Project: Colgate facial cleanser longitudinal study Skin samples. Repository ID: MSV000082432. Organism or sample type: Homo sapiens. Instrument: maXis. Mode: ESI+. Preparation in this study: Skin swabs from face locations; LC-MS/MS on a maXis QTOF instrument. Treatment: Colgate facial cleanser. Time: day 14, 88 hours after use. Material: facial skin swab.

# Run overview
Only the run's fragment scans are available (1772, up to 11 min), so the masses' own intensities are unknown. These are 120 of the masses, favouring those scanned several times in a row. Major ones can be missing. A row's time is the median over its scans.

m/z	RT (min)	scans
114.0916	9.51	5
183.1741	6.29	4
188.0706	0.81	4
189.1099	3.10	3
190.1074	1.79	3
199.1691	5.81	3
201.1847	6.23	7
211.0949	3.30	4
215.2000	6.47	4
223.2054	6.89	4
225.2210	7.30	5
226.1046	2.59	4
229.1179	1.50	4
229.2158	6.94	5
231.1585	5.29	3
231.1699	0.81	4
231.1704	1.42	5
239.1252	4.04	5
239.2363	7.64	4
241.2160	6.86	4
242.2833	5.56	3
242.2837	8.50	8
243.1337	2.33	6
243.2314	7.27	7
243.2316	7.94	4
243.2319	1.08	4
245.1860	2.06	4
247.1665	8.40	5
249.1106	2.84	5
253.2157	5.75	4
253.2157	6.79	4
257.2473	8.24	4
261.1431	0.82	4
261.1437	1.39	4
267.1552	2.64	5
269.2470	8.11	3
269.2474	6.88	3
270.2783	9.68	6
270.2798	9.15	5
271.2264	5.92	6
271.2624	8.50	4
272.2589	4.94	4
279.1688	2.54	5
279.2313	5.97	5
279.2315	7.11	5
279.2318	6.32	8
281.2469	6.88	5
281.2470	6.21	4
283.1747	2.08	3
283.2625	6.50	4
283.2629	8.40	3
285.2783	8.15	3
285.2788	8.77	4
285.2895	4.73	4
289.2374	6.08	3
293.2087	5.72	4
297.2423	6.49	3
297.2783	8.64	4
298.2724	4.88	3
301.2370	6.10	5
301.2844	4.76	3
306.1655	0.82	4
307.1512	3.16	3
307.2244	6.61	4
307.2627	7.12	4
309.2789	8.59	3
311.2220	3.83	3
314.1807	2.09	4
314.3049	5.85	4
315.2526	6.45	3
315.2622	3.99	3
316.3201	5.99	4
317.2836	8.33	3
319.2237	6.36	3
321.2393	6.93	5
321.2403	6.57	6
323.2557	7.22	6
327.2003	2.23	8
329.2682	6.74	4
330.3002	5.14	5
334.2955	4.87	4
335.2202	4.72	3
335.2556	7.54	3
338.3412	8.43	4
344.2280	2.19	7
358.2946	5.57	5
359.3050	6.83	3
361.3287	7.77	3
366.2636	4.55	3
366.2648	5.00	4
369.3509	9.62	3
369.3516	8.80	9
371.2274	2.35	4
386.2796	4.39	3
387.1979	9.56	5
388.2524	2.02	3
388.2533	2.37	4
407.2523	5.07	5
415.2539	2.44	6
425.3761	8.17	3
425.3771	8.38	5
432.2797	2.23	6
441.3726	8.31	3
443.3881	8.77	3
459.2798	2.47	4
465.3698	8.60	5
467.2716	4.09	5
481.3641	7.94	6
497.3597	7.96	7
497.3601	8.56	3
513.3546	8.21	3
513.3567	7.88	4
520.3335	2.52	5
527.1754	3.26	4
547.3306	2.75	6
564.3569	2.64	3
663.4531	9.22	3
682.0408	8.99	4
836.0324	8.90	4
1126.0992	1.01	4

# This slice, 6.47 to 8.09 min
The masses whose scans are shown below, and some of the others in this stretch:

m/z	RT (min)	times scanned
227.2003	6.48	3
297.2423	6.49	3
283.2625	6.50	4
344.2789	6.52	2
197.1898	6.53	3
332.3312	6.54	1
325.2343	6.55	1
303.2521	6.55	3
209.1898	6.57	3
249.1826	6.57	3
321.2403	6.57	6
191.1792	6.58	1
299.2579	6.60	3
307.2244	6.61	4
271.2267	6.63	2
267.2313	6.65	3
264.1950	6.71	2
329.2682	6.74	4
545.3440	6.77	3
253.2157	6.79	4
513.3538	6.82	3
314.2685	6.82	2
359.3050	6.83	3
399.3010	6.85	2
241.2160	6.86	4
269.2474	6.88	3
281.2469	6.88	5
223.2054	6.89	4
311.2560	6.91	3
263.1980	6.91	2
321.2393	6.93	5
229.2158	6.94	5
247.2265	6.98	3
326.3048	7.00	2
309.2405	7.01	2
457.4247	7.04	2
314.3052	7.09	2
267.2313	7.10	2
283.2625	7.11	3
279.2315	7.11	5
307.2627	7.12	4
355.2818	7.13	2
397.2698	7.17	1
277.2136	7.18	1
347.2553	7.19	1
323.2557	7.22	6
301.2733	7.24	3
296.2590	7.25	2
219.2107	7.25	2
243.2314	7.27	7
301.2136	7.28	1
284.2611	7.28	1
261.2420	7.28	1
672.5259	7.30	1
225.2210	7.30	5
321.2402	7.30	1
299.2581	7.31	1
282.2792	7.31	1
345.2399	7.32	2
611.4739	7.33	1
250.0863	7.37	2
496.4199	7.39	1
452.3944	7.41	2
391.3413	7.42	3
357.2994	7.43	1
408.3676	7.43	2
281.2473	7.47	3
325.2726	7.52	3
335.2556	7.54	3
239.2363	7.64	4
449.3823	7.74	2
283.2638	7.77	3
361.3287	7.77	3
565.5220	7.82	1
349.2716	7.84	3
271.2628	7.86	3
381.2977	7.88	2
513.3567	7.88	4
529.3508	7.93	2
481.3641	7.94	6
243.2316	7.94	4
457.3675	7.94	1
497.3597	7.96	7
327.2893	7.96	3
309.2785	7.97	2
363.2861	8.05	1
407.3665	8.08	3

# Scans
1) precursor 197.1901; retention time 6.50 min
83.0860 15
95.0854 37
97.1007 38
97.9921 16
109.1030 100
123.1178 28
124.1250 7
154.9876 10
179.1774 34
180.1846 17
The ion is C13H25O+. A better scan would help confirm this.

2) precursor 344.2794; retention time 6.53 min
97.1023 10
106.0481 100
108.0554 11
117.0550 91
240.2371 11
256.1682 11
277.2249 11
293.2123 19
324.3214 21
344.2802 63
Tentative composition C19H38NO4+.

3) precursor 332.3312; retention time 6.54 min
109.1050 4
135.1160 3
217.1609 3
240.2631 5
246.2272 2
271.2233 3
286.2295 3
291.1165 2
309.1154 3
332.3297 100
Tentative composition C23H42N+.

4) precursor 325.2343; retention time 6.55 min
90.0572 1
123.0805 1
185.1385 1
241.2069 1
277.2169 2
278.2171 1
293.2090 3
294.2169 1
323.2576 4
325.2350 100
The ion is C19H33O4+. A better scan would help confirm this.

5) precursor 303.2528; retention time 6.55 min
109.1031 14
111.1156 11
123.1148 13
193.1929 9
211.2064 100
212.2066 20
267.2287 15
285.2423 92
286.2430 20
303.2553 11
Tentatively the lipid MG 14:0 (C17H34O4, [M+H]+). A better scan would help confirm this.
Assigned peaks:
  111.1156 = C8H15+
  211.2064 = C14H27O+ (loss of C3H8O3)
  285.2423 = C17H33O3+ (loss of H2O)
  303.2553 = precursor

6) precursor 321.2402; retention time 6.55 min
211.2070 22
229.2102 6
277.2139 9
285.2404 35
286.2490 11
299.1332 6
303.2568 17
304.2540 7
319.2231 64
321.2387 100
Tentative composition C20H33O3+. A better scan would help confirm this.

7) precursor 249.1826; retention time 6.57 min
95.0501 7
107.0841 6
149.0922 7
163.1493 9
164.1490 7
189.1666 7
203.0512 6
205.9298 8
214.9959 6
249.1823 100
The ion is C14H26NaO2+. This ion alone may not settle the call.

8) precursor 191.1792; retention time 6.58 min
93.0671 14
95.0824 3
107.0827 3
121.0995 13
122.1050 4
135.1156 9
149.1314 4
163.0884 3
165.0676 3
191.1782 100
The ion is C14H23+. A better scan would help confirm this.

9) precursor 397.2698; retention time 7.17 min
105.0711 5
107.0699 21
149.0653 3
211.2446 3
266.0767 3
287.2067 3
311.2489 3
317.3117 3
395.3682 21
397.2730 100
Mass differences fit SO3 to 317.3117. Low-mass fragments fit 107.0699 C4H11O3+. No formula scored well. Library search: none.

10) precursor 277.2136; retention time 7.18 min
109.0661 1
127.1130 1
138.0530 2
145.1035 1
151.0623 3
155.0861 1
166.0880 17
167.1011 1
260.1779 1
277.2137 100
Tentative composition C16H30NaO2+.

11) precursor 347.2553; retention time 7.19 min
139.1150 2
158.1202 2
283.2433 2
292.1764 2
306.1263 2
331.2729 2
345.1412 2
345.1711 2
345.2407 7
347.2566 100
The ion is C20H36NaO3+. This ion alone may not settle the call.

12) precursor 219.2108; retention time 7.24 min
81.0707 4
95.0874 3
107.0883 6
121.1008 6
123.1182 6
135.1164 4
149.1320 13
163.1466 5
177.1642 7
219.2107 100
The ion is C16H27+. A better scan would help confirm this.
Assigned peaks:
  81.0707 = C6H9+
  121.1008 = C9H13+ (loss of C7H14)
  135.1164 = C10H15+ (loss of C6H12)
  149.1320 = C11H17+ (loss of C5H10)
  163.1466 = C12H19+ (loss of C4H8)
  177.1642 = C13H21+ (loss of C3H6)
  219.2107 = precursor

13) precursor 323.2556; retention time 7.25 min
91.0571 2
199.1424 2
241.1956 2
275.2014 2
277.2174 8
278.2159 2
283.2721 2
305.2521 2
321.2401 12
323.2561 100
The ion is C20H35O3+. A better scan would help confirm this.

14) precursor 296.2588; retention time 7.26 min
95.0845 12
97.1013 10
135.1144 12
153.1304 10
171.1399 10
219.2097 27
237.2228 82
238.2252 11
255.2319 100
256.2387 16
Tentative composition C18H34NO2+. A better scan would help confirm this.
Assigned peaks:
  95.0845 = C7H11+
  97.1013 = C7H13+
  219.2097 = C16H27+ (loss of C2H7NO2)
  255.2319 = C16H31O2+ (loss of C2H3N)

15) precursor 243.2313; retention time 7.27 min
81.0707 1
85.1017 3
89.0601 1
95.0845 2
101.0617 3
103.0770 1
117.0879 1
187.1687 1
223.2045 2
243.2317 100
The ion is C15H31O2+. A better scan would help confirm this.

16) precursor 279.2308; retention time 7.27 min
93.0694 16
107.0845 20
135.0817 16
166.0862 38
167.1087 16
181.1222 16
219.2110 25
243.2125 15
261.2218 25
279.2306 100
The ion is C18H31O2+. A better scan would help confirm this.

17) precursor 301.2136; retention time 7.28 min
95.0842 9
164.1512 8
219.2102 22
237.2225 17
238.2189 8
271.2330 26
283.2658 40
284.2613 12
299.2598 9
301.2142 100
Tentative composition C20H29O2+. A better scan would help confirm this.

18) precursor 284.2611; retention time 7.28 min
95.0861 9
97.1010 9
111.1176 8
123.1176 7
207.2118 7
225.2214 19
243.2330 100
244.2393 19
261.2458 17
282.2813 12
Low-mass fragments fit 123.1176 C9H15+, 111.1176 C8H15+, 95.0861 C7H11+. No formula scored well. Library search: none.

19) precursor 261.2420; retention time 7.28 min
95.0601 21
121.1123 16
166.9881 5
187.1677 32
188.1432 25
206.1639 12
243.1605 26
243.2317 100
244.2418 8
Tentative composition C15H33O3+.
Assigned peaks:
  187.1677 = C11H23O2+ (loss of C4H10O)
  243.2317 = C15H31O2+ (loss of H2O)

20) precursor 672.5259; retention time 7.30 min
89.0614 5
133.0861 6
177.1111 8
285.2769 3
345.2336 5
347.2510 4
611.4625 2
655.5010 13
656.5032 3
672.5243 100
Tentative composition C34H74NO11+.
Assigned peaks:
  133.0861 = C6H13O3+
  177.1111 = C8H17O4+
  285.2769 = C18H37O2+
  655.5010 = C34H71O11+ (loss of NH3)
  672.5243 = precursor
Structure candidates for C34H70O11 [M+NH4]+, most likely first:
  CCCCCCCCCCCCCCOCCOCCOCCOCCOCCOCCOCCOCCOCCOCCO, p=0.20
  not listed, p=0.80

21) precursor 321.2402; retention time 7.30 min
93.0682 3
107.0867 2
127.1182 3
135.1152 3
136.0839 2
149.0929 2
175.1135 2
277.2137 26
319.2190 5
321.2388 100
Tentative composition C18H34NaO3+. A better scan would help confirm this.
Assigned peaks:
  149.0929 = C8H14NaO+
  321.2388 = precursor

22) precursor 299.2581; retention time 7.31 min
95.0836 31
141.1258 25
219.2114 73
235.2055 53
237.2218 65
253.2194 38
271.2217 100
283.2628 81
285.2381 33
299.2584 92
Tentative composition C18H35O3+.

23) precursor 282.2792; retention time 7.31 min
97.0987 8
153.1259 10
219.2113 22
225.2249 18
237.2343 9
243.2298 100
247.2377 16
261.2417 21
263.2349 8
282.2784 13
Tentative composition C18H36NO+. Much of the strong signal is not assigned to this ion.

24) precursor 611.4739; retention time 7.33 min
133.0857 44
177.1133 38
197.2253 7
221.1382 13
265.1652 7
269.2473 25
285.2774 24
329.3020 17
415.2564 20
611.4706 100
Tentatively CCCCCCCCCCCCCCOCCOCCOCCOCCOCCOCCOCCOCCOCCO or a related isomer (C32H66O10, [M+H]+). Likely class: Organooxygen compounds.
Assigned peaks:
  133.0857 = C6H13O3+
  197.2253 = C14H29+
  221.1382 = C10H21O5+
  265.1652 = C12H25O6+
  269.2473 = C17H33O2+
  285.2774 = C18H37O2+
  329.3020 = C20H41O3+
  611.4706 = precursor

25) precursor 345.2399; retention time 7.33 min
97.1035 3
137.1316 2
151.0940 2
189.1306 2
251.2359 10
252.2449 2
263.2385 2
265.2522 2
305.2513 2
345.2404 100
The ion is C20H34NaO3+. This ion alone may not settle the call.

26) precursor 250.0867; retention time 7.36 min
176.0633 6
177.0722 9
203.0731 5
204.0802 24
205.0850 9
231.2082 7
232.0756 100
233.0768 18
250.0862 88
Tentative composition C16H12NO2+. A better scan would help confirm this.
Assigned peaks:
  204.0802 = C15H10N+ (loss of CH2O2)
  232.0756 = C16H10NO+ (loss of H2O)
  250.0862 = precursor

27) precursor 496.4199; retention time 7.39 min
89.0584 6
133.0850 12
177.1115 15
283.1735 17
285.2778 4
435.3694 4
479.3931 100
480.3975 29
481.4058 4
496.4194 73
Tentatively 3,6,9,12,15,18-Hexaoxadotriacontan-1-ol, CCCCCCCCCCCCCCOCCOCCOCCOCCOCCOCCO or a related isomer (C26H54O7, [M+NH4]+). Likely class: Organooxygen compounds.
Assigned peaks:
  283.1735 = C12H27O7+
  435.3694 = C24H51O6+ (loss of C2H7NO)
  479.3931 = C26H55O7+ (loss of NH3)
  496.4194 = precursor

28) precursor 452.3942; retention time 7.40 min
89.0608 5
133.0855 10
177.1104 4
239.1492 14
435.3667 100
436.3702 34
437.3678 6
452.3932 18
Tentatively CCCCCCCCCCCCCCOCCOCCOCCOCCOCCO or a related isomer (C24H50O6, [M+NH4]+).
Assigned peaks:
  239.1492 = C10H23O6+
  435.3667 = C24H51O6+ (loss of NH3)
  452.3932 = precursor

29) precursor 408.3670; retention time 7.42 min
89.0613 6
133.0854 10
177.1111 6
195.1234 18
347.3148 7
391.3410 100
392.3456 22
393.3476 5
Tentatively 2-[2-[2-(2-tetradecoxyethoxy)ethoxy]ethoxy]ethanol, CCCCCCCCCCCCCCOCCOCCOCCOCCO or a related isomer (C22H46O5, [M+NH4]+).
Assigned peaks:
  195.1234 = C8H19O5+
  347.3148 = C20H43O4+ (loss of C2H7NO)
  391.3410 = C22H47O5+ (loss of NH3)

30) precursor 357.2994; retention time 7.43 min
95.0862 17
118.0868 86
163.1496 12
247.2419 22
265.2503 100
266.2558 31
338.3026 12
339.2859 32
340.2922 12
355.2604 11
Tentatively the lipid MG 18:1 (C21H40O4, [M+H]+).
Assigned peaks:
  95.0862 = C7H11+
  247.2419 = C18H31+
  265.2503 = C18H33O+ (loss of C3H8O3)
  339.2859 = C21H39O3+ (loss of H2O)

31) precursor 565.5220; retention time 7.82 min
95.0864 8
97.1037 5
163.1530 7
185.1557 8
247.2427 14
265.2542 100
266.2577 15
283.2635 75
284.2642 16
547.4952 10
The ion is C36H69O4+. A better scan would help confirm this.

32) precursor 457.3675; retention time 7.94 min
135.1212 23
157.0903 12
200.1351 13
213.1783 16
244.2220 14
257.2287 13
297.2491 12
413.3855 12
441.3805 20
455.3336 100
Tentative composition C30H49O3+. Much of the strong signal is not assigned to this ion.

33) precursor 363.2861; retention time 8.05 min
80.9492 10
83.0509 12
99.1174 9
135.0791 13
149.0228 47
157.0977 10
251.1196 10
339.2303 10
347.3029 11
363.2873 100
Low-mass fragments fit 99.1174 C7H15+. Candidate ion formulas, none certain: C23H39O3+ 0.11. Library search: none.

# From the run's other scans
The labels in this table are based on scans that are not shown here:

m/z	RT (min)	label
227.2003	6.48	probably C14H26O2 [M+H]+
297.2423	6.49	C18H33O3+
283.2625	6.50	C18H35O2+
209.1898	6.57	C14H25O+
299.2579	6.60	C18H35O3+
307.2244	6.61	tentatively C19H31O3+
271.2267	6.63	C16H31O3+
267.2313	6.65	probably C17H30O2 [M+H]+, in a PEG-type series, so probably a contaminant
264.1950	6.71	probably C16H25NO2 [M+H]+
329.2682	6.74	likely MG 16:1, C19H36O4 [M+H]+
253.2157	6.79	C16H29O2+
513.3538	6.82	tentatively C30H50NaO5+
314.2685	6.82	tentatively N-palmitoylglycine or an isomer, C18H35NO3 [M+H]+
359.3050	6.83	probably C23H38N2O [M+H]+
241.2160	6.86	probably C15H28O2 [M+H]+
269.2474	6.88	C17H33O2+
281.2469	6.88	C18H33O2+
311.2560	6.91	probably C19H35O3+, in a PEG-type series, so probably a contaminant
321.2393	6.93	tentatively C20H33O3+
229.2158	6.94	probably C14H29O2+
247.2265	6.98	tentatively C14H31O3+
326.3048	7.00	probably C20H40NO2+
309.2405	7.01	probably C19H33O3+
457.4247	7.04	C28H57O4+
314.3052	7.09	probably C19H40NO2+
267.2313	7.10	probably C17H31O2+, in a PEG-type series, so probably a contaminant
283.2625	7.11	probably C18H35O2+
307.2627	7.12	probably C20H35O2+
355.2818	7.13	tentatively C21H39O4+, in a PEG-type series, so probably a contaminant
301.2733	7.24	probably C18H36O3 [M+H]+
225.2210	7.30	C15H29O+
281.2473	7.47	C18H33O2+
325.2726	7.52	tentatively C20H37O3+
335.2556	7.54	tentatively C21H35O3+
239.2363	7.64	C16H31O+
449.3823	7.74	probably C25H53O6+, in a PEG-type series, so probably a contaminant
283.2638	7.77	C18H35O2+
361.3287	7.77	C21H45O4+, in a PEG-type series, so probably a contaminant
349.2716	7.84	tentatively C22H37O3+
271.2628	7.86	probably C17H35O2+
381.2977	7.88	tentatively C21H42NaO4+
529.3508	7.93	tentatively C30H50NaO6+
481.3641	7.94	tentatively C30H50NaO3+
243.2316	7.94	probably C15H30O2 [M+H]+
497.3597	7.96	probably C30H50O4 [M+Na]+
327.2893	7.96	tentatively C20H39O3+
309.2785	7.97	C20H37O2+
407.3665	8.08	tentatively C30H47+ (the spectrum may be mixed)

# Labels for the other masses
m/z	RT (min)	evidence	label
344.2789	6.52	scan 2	tentatively C19H38NO4+
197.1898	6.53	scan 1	probably C13H25O+
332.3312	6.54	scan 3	tentatively C23H42N+
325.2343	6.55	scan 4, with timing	probably C19H33O4+, though it may just be [M+Na]+ of the molecule that gives 303.2521 (tentatively MG 14:0)
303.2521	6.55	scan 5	tentatively MG 14:0, C17H34O4 [M+H]+
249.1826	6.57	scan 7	probably C14H26NaO2+
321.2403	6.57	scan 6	tentatively C20H33O3+
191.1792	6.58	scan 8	probably C14H23+
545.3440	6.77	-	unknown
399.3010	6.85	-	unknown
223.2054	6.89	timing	probably [M+H-H2O]+ of the molecule that gives 241.2160 (C15H28O2)
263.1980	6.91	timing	probably [M+Na]+ of the molecule that gives 241.2160 (C15H28O2)
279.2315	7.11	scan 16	probably C18H31O2+
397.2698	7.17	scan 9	unknown
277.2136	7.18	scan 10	tentatively C16H30NaO2+
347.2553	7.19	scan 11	probably C20H36NaO3+
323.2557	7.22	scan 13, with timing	probably C20H35O3+, though it may just be [M+Na]+ of the molecule that gives 301.2733 (C18H36O3)
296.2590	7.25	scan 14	tentatively C18H34NO2+
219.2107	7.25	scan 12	probably C16H27+
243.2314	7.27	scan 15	probably C15H31O2+
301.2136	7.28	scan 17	tentatively C20H29O2+
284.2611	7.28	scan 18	unknown
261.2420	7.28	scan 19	tentatively C15H33O3+
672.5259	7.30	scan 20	tentatively C34H74NO11+
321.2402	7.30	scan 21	tentatively C18H34NaO3+
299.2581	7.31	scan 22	tentatively C18H35O3+
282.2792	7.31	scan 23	tentatively C18H36NO+ (the spectrum may be mixed)
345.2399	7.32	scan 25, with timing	probably C20H34NaO3+, though it may just be [M+2Na-H]+ of the molecule that gives 301.2733 (C18H36O3)
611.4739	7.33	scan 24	tentatively CCCCCCCCCCCCCCOCCOCCOCCOCCOCCOCCOCCOCCOCCO or an isomer, C32H66O10 [M+H]+, usually a lab contaminant
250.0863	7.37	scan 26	tentatively C16H12NO2+
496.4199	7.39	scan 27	tentatively 3,6,9,12,15,18-Hexaoxadotriacontan-1-ol or an isomer, C26H54O7 [M+NH4]+, usually a lab contaminant
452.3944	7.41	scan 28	tentatively CCCCCCCCCCCCCCOCCOCCOCCOCCOCCO or an isomer, C24H50O6 [M+NH4]+, usually a lab contaminant
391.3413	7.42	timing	probably [M+H]+ of the molecule that gives 408.3676 (C22H46O5), usually a lab contaminant
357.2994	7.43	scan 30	tentatively MG 18:1, C21H40O4 [M+H]+
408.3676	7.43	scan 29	tentatively 2-[2-[2-(2-tetradecoxyethoxy)ethoxy]ethoxy]ethanol or an isomer, C22H46O5 [M+NH4]+, usually a lab contaminant
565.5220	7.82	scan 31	probably C36H69O4+
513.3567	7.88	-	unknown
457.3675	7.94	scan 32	tentatively C30H49O3+ (the spectrum may be mixed)
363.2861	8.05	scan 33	unknown

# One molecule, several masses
- At 6.86 min, 3 masses probably come from one molecule, C15H28O2: 241.2160 [M+H]+, 263.1980 [M+Na]+ and 223.2054 [M+H-H2O]+.
- At 7.43 min, 2 masses probably come from one molecule, tentatively 2-[2-[2-(2-tetradecoxyethoxy)ethoxy]ethoxy]ethanol or an isomer (C22H46O5), usually a lab contaminant: 408.3676 [M+NH4]+ and 391.3413 [M+H]+.